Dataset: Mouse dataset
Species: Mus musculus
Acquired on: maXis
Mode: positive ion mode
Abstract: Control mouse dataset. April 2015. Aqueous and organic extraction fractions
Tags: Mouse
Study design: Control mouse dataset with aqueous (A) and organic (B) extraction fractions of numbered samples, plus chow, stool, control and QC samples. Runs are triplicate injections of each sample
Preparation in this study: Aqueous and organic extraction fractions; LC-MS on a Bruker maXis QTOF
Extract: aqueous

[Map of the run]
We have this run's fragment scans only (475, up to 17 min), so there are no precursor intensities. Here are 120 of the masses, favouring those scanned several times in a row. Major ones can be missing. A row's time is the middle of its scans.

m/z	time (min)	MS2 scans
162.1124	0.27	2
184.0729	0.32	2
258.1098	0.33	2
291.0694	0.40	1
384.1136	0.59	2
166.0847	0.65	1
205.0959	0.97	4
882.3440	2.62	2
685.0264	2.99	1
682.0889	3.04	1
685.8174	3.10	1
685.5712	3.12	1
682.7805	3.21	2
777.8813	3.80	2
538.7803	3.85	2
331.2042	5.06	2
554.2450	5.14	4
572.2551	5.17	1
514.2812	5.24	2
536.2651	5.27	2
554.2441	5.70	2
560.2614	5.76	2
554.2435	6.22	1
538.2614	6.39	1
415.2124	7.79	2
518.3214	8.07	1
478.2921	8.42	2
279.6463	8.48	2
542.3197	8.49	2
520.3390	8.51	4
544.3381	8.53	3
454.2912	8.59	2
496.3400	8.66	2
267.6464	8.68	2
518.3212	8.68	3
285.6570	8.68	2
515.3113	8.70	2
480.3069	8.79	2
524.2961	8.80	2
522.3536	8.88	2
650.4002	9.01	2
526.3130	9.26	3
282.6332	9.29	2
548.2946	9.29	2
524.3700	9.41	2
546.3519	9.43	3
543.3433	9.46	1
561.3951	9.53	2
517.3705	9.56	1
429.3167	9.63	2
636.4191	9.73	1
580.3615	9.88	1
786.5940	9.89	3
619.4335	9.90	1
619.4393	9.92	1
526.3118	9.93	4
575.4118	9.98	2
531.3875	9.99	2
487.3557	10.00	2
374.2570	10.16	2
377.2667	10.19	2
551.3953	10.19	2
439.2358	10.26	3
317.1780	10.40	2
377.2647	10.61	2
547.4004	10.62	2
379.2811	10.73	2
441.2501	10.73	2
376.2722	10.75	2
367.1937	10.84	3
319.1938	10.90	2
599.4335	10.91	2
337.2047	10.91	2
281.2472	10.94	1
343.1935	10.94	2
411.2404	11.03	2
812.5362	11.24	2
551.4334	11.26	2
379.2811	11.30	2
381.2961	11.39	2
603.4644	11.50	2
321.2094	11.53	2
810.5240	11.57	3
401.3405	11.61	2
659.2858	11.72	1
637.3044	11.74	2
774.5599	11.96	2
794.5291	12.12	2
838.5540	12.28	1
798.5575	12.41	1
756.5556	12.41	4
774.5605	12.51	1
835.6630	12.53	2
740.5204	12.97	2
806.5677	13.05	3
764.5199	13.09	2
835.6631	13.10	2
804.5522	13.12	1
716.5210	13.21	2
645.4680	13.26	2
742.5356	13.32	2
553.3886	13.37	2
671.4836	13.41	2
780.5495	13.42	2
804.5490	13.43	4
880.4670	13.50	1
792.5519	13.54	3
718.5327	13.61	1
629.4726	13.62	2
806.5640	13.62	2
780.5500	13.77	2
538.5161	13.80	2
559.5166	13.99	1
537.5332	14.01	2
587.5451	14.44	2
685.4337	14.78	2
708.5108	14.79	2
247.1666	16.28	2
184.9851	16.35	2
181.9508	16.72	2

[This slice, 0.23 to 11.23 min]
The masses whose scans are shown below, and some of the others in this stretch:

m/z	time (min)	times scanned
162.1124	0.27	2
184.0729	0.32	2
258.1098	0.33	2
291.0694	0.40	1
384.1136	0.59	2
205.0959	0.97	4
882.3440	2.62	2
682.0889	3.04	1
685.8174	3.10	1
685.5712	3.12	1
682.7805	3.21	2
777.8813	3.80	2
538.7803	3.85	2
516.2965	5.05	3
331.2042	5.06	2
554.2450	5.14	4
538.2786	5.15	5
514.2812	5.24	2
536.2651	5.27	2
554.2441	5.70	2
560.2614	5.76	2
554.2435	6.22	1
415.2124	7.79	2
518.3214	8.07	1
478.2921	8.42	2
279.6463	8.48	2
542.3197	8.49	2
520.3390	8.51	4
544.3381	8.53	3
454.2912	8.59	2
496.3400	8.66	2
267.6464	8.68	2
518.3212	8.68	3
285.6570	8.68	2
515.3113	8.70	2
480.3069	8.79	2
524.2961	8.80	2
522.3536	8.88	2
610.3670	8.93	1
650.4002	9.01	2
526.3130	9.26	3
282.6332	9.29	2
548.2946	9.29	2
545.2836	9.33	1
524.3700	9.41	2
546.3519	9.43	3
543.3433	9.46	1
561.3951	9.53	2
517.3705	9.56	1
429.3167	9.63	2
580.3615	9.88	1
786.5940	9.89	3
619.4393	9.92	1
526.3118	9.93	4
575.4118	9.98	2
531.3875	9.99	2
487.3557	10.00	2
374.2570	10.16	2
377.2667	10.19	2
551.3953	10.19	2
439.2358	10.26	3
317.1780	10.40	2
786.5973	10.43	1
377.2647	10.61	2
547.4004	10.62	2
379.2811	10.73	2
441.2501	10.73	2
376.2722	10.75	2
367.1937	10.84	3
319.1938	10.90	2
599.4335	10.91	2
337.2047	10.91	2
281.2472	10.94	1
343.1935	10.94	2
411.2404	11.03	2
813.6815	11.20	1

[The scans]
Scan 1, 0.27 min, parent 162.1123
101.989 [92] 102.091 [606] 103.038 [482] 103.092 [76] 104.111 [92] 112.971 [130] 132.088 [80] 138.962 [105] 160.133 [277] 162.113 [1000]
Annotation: The ion is C7H16NO3+. Class: Organonitrogen compounds. A better scan would help confirm this.
Peaks:
- 102.091 C5H12NO+
- 103.038 C4H7O3+
- 162.113 precursor

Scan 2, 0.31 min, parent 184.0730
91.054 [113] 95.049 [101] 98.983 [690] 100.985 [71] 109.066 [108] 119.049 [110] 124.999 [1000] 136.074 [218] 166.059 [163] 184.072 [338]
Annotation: Ion formula probably C5H15NO4P+. Class: Organic phosphoric acids and derivatives. Possibly formed in the source.
Peaks:
- 98.983 H4O4P+
- 124.999 C2H6O4P+

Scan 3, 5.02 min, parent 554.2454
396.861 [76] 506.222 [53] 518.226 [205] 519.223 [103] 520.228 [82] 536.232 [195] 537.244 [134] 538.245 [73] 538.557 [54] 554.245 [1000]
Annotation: Neutral losses: H2O to 536.232, 2 H2O to 518.226.

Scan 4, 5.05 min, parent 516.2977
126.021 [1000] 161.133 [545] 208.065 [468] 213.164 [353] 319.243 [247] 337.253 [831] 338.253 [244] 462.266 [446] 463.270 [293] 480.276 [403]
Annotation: Likely taurohyocholic acid, CC(CCC(=O)NCCS(=O)(=O)O)C1CCC2C3C(O)C(O)C4CC(O)CCC4(C)C3CCC12C or a close isomer (C26H45NO7S, [M+H]+). Class: Steroids and steroid derivatives.
Ranked candidates for C26H45NO7S [M+H]+:
- taurohyocholic acid, CC(CCC(=O)NCCS(=O)(=O)O)C1CCC2C3C(O)C(O)C4CC(O)CCC4(C)C3CCC12C: 0.46
- CC(CCC(=O)NCCS(=O)(=O)O)C1CCC2C3(O)CCC4CC(O)CCC4(C)C3CC(O)C12C: 0.07
- CC(CCC(=O)NCCS(=O)(=O)O)C1CCC2(O)C3C(O)CC4CC(O)CCC4(C)C3CCC12C: 0.04
- something else: 0.43
Peaks:
- 126.021 C2H8NO3S+
- 208.065 C7H14NO4S+
- 213.164 C16H21+
- 338.253 C16H36NO6+
- 462.266 C26H40NO4S+
- 463.270 C23H43O7S+
- 480.276 C26H42NO5S+

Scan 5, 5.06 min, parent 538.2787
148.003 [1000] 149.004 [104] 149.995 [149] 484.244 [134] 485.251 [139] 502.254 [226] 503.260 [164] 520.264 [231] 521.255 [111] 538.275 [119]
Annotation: [M+Na]+ of C26H45NO7S; a weak lead is Taurocholic acid, CC(CCC(=O)NCCS(=O)(=O)O)C1CCC2C3C(O)CC4CC(O)CCC4(C)C3CC(O)C12C or something close to it. Class: Steroids and steroid derivatives.
Peaks:
- 521.255 C26H42NaO7S+
- 538.275 precursor

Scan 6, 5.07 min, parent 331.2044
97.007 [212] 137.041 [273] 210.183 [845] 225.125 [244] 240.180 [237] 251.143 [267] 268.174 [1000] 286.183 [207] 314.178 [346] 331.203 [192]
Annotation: Ion formula probably C16H31N2O3S+.
Peaks:
- 137.041 C8H9S+
- 225.125 C8H21N2O3S+
- 251.143 C10H23N2O3S+
- 268.174 C15H26NOS+
- 286.183 C15H28NO2S+
- 314.178 C16H28NO3S+
- 331.203 precursor

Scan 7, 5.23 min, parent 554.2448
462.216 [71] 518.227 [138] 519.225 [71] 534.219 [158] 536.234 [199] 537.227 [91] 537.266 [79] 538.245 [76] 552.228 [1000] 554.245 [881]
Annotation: Neutral losses: H2O to 536.234. Formula candidates: C30H34F2N3O5+ 0.17; C27H35F3N3O6+ 0.11.

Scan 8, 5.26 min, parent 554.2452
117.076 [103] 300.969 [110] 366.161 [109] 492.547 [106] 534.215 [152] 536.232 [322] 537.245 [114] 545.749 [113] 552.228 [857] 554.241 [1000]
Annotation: Neutral losses: H2O to 536.232. Formula candidates: C27H37N3NaO8+ 0.24.

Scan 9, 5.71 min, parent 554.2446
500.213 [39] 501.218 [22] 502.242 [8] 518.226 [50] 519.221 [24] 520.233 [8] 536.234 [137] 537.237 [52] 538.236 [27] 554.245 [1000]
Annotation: Neutral losses: H2O to 536.234, 3 H2O to 500.213. Formula candidates: C30H34F2N3O5+ 0.17.

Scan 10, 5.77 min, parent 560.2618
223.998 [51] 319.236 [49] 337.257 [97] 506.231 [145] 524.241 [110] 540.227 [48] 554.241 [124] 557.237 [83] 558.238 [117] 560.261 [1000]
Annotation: Neutral losses: 2 H2O to 524.241, 3 H2O to 506.231.

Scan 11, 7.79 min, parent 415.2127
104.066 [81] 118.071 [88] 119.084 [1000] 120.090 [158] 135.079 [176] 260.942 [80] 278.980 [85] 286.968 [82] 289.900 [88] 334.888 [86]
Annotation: Ion formula probably C24H31O6+.
Peaks:
- 119.084 C9H11+
- 135.079 C9H11O+

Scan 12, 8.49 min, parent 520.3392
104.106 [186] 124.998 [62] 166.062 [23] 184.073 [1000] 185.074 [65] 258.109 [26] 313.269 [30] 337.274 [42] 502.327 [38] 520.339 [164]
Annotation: Likely formula C26H50NO7P ([M+H]+, ion C26H51NO7P+). Class: Glycerophospholipids.
Peaks:
- 104.106 C5H14NO+
- 124.998 C2H6O4P+
- 337.274 C21H37O3+
- 520.339 precursor

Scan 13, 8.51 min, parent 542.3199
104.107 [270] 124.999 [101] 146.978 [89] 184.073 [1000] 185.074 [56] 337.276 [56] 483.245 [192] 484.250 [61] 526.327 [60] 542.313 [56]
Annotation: Appears at about the same time as scan 12, and together they fit one molecule, C26H50NO7P, as [M+H]+ there and [M+Na]+ here. The ion is then C26H50NNaO7P+.
Peaks:
- 104.107 C5H14NO+
- 483.245 C23H41NaO7P+

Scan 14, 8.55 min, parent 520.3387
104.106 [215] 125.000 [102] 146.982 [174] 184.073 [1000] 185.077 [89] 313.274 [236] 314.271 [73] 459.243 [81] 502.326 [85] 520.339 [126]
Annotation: Tentatively the lipid LPC 18:2 (C26H50NO7P, [M+H]+).
Peaks:
- 104.106 C5H14NO+
- 125.000 C2H6O4P+
- 313.274 C19H37O3+
- 502.326 C26H49NO6P+
- 520.339 precursor

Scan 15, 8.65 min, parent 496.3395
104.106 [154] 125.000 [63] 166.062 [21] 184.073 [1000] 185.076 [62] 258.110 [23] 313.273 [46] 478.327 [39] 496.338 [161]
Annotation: [M+H]+ of LPC 16:0, C24H50NO7P (rule-based lipid annotation). Branching and the place of the chain on the backbone are not determined.
Peaks:
- 104.106 C5H14NO+
- 125.000 C2H6O4P+
- 313.273 C19H37O3+
- 496.338 precursor

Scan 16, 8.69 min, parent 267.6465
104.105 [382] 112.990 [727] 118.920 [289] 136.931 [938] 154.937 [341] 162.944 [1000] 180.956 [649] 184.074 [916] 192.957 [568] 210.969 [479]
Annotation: Reads as inorganic or metal-containing ion. A better scan would help confirm this.

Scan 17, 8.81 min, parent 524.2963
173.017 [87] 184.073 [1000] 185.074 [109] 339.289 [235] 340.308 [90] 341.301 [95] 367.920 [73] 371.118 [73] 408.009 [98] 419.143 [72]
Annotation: Ion formula probably C24H47NO9P+. Class: Glycerophospholipids.
Peaks:
- 339.289 C21H39O3+

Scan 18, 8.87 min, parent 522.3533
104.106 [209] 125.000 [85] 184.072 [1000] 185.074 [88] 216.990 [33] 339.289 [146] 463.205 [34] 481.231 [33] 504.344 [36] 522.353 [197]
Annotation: LPC 18:1, C26H52NO7P, [M+H]+; lysophosphatidylcholine by its class-specific fragments. Double-bond position and branching are not determined.
Peaks:
- 104.106 C5H14NO+
- 125.000 C2H6O4P+
- 339.289 C21H39O3+
- 522.353 precursor

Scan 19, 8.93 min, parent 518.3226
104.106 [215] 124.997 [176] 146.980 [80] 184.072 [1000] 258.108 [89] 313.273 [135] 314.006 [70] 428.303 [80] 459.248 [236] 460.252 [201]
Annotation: This mass peaks at the same time as that of scan 15, and together they fit one molecule, C24H50NO7P, as [M+H]+ there and [M+Na]+ here. From this scan alone: Tentatively the lipid LPC 18:3 (C26H48NO7P, [M+H]+).
Peaks:
- 104.106 C5H14NO+
- 258.108 C8H21NO6P+
- 313.273 C19H37O3+
- 459.248 C23H40O7P+

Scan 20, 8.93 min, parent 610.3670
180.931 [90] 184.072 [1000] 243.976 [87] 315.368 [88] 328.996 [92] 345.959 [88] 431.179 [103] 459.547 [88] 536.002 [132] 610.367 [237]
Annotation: Not annotated.

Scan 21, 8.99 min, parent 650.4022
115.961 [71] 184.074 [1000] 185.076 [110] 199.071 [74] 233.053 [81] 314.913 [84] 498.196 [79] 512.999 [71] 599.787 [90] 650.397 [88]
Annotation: Ion formula probably C32H61NO10P+.

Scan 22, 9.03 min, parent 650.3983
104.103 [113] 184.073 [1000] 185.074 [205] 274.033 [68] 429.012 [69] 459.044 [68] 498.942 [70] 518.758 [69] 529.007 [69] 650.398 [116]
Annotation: Tentatively the lipid PC 24:2;O2 (C32H61NO10P, [M]+).

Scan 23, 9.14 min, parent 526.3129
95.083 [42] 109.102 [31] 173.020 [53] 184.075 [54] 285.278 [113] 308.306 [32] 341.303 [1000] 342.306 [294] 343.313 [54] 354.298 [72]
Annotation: The ion is C24H49NO9P+. Class: Glycerophospholipids.
Peaks:
- 173.020 C3H10O6P+
- 285.278 C18H37O2+
- 341.303 C21H41O3+
- 354.298 C21H40NO3+

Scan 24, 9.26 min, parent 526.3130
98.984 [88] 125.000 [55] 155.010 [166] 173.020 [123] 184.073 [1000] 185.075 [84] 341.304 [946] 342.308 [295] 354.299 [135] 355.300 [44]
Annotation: Tentatively the lipid LPS 18:0 (C24H48NO9P, [M+H]+).
Peaks:
- 98.984 H4O4P+
- 125.000 C2H6O4P+
- 155.010 C3H8O5P+
- 173.020 C3H10O6P+
- 341.304 C21H41O3+
- 354.299 C21H40NO3+

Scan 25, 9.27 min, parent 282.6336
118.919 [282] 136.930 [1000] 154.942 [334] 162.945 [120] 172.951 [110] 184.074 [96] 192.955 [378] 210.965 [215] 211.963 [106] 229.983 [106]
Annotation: Reads as inorganic or metal-containing ion.

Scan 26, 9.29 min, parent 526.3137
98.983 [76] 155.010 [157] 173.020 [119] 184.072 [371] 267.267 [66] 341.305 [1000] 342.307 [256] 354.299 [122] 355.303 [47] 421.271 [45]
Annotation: Tentatively the lipid LPS 18:0 (C24H48NO9P, [M+H]+).
Peaks:
- 98.983 H4O4P+
- 155.010 C3H8O5P+
- 173.020 C3H10O6P+
- 267.267 C18H35O+
- 341.305 C21H41O3+
- 354.299 C21H40NO3+
- 421.271 C21H42O6P+

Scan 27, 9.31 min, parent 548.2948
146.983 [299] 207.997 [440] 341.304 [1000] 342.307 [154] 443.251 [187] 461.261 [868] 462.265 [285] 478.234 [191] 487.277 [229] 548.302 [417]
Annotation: Appears at about the same time as scan 24, and together they fit one molecule, C24H48NO9P, as [M+H]+ there and [M+Na]+ here. Tentatively the lipid LPS 18:0 (C24H48NO9P, [M+Na]+).
Peaks:
- 146.983 C4H4O4P+
- 207.997 C3H8NNaO6P+
- 341.304 C21H41O3+
- 487.277 C23H45NaO7P+

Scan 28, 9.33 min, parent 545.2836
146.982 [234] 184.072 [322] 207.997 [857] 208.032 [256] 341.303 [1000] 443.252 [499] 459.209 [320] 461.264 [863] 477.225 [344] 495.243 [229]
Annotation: Formula candidates: C25H47NaO9P+ 0.11.

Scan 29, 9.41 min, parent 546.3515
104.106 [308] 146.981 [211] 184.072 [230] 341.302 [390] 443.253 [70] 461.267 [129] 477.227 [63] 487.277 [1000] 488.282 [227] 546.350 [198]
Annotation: C26H54NO7P, [M+Na]+: LPC 18:0 or an isomer (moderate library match). The spectrum gives chain length, not branching or attachment site.
Peaks:
- 104.106 C5H14NO+
- 146.981 C2H5NaO4P+
- 341.302 C21H41O3+
- 443.253 C21H41NaO6P+
- 487.277 C23H45NaO7P+
- 546.350 precursor

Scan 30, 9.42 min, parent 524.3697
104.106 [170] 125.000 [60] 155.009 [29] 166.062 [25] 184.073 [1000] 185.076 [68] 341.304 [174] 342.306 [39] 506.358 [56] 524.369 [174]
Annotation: Comes out with scan 29, and the two masses fit one molecule, C26H54NO7P, as [M+Na]+ there and [M+H]+ here. Lipid: LPC 18:0 (C26H54NO7P, [M+H]+).
Peaks:
- 104.106 C5H14NO+
- 125.000 C2H6O4P+
- 341.304 C21H41O3+
- 506.358 C26H53NO6P+
- 524.369 precursor

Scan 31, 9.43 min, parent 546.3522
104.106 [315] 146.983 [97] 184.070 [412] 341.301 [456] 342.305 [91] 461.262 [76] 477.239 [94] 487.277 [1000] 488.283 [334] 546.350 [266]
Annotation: Appears at about the same time as scan 30, and the two masses fit one molecule, C26H54NO7P, as [M+H]+ there and [M+Na]+ here. Tentatively the lipid LPC 18:0 (C26H54NO7P, [M+Na]+).
Peaks:
- 104.106 C5H14NO+
- 146.983 C4H4O4P+
- 341.301 C21H41O3+
- 461.262 C21H43NaO7P+
- 487.277 C23H45NaO7P+
- 546.350 precursor

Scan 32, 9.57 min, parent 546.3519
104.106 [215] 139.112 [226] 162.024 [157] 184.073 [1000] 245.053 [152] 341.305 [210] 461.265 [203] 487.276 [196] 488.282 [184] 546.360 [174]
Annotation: Appears at about the same time as scan 30, and the two masses fit one molecule, C26H54NO7P, as [M+H]+ there and [M+Na]+ here. That would make the ion C26H54NNaO7P+.
Peaks:
- 104.106 C5H14NO+
- 139.112 C9H15O+
- 245.053 C8H15NaO5P+
- 341.305 C21H41O3+
- 487.276 C23H45NaO7P+

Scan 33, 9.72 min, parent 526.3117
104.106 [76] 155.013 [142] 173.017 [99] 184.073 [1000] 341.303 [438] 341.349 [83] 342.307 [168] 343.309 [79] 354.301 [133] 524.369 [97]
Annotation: Ion formula probably C24H49NO9P+.
Peaks:
- 104.106 C5H14NO+
- 341.303 C21H41O3+
- 354.301 C21H40NO3+

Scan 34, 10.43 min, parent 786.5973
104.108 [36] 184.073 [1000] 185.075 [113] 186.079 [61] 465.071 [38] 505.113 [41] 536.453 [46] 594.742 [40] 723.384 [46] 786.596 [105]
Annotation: phosphatidylcholine; PC 36:2; C44H84NO8P; [M+H]+.

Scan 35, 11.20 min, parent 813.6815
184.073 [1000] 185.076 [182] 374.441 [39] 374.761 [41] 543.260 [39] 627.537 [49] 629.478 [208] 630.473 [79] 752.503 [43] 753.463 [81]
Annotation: Level 3: SM 42:2;O2 | C47H93N2O6P | [M+H]+.

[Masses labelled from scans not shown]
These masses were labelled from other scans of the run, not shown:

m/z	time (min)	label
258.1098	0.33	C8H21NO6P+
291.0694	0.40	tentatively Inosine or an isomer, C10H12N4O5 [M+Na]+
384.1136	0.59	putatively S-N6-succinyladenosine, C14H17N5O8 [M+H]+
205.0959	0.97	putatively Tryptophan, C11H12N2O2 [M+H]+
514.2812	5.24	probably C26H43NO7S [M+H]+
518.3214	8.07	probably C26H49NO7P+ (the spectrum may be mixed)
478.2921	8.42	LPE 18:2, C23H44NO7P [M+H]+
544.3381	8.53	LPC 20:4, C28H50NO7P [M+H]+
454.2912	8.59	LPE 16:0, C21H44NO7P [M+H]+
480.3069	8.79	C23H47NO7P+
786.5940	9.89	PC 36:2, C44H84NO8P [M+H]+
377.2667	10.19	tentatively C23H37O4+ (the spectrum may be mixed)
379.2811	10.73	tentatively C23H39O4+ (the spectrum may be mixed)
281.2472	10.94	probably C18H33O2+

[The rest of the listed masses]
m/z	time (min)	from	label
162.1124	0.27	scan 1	probably C7H16NO3+
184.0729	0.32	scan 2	tentatively C5H15NO4P+
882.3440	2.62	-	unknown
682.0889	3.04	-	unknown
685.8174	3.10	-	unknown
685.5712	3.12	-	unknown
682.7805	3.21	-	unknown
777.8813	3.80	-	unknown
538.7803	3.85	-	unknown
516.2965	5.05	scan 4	likely taurohyocholic acid or an isomer, C26H45NO7S [M+H]+
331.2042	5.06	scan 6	tentatively C16H31N2O3S+
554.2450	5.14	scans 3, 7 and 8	unknown
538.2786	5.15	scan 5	tentatively Taurocholic acid or an isomer, C26H45NO7S [M+Na]+
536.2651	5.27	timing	probably [M+Na]+ of the molecule that gives 514.2812 (C26H43NO7S)
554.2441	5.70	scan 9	unknown
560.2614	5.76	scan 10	unknown
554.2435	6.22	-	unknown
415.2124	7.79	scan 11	tentatively C24H31O6+
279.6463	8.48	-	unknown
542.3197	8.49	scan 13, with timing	probably [M+Na]+ of the molecule that gives 520.3390 (tentatively LPC 18:2)
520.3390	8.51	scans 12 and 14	tentatively LPC 18:2, C26H50NO7P [M+H]+
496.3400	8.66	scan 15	LPC 16:0, C24H50NO7P [M+H]+
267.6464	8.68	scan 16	probably an inorganic or metal-containing ion
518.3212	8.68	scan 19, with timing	tentatively LPC 18:3, C26H48NO7P [M+H]+, though it may just be [M+Na]+ of the molecule that gives 496.3400 (LPC 16:0)
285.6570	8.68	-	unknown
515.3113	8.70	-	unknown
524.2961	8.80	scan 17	tentatively C24H47NO9P+
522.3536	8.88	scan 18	LPC 18:1, C26H52NO7P [M+H]+
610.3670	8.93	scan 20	unknown
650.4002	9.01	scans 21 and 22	tentatively PC 24:2;O2, C32H61NO10P [M]+
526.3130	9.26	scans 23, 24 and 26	tentatively LPS 18:0, C24H48NO9P [M+H]+
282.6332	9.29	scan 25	probably an inorganic or metal-containing ion
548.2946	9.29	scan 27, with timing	probably [M+Na]+ of the molecule that gives 526.3130 (tentatively LPS 18:0)
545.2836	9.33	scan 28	unknown
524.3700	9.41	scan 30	LPC 18:0, C26H54NO7P [M+H]+
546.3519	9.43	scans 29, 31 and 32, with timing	probably [M+Na]+ of the molecule that gives 524.3700 (LPC 18:0)
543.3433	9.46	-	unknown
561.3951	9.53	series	likely a PEG-type polymer or detergent, in a series with steps of C2H4O
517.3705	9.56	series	likely a PEG-type polymer or detergent, in a series with steps of C2H4O
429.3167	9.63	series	likely a PEG-type polymer or detergent, in a series with steps of C2H4O
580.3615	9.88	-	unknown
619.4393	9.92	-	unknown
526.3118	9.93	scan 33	tentatively C24H49NO9P+
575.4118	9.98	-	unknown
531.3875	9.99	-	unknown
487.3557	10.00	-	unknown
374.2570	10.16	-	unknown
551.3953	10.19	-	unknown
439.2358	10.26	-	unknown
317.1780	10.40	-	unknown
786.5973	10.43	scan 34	PC 36:2, C44H84NO8P [M+H]+
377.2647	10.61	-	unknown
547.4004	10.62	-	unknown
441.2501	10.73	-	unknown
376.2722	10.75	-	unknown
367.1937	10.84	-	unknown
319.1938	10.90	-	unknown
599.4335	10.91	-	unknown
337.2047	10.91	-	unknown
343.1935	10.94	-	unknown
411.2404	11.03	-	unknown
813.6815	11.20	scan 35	SM 42:2;O2, C47H93N2O6P [M+H]+

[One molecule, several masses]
- At 5.24 min, 2 masses probably come from one molecule, C26H43NO7S: 514.2812 [M+H]+ and 536.2651 [M+Na]+.
- At 8.51 min, 2 masses probably come from one molecule, tentatively LPC 18:2 (C26H50NO7P): 520.3390 [M+H]+ and 542.3197 [M+Na]+.
- At 9.26 min, 2 masses probably come from one molecule, tentatively LPS 18:0 (C24H48NO9P): 526.3130 [M+H]+ and 548.2946 [M+Na]+.
- At 9.41 min, 2 masses probably come from one molecule, LPC 18:0 (C26H54NO7P): 524.3700 [M+H]+ and 546.3519 [M+Na]+.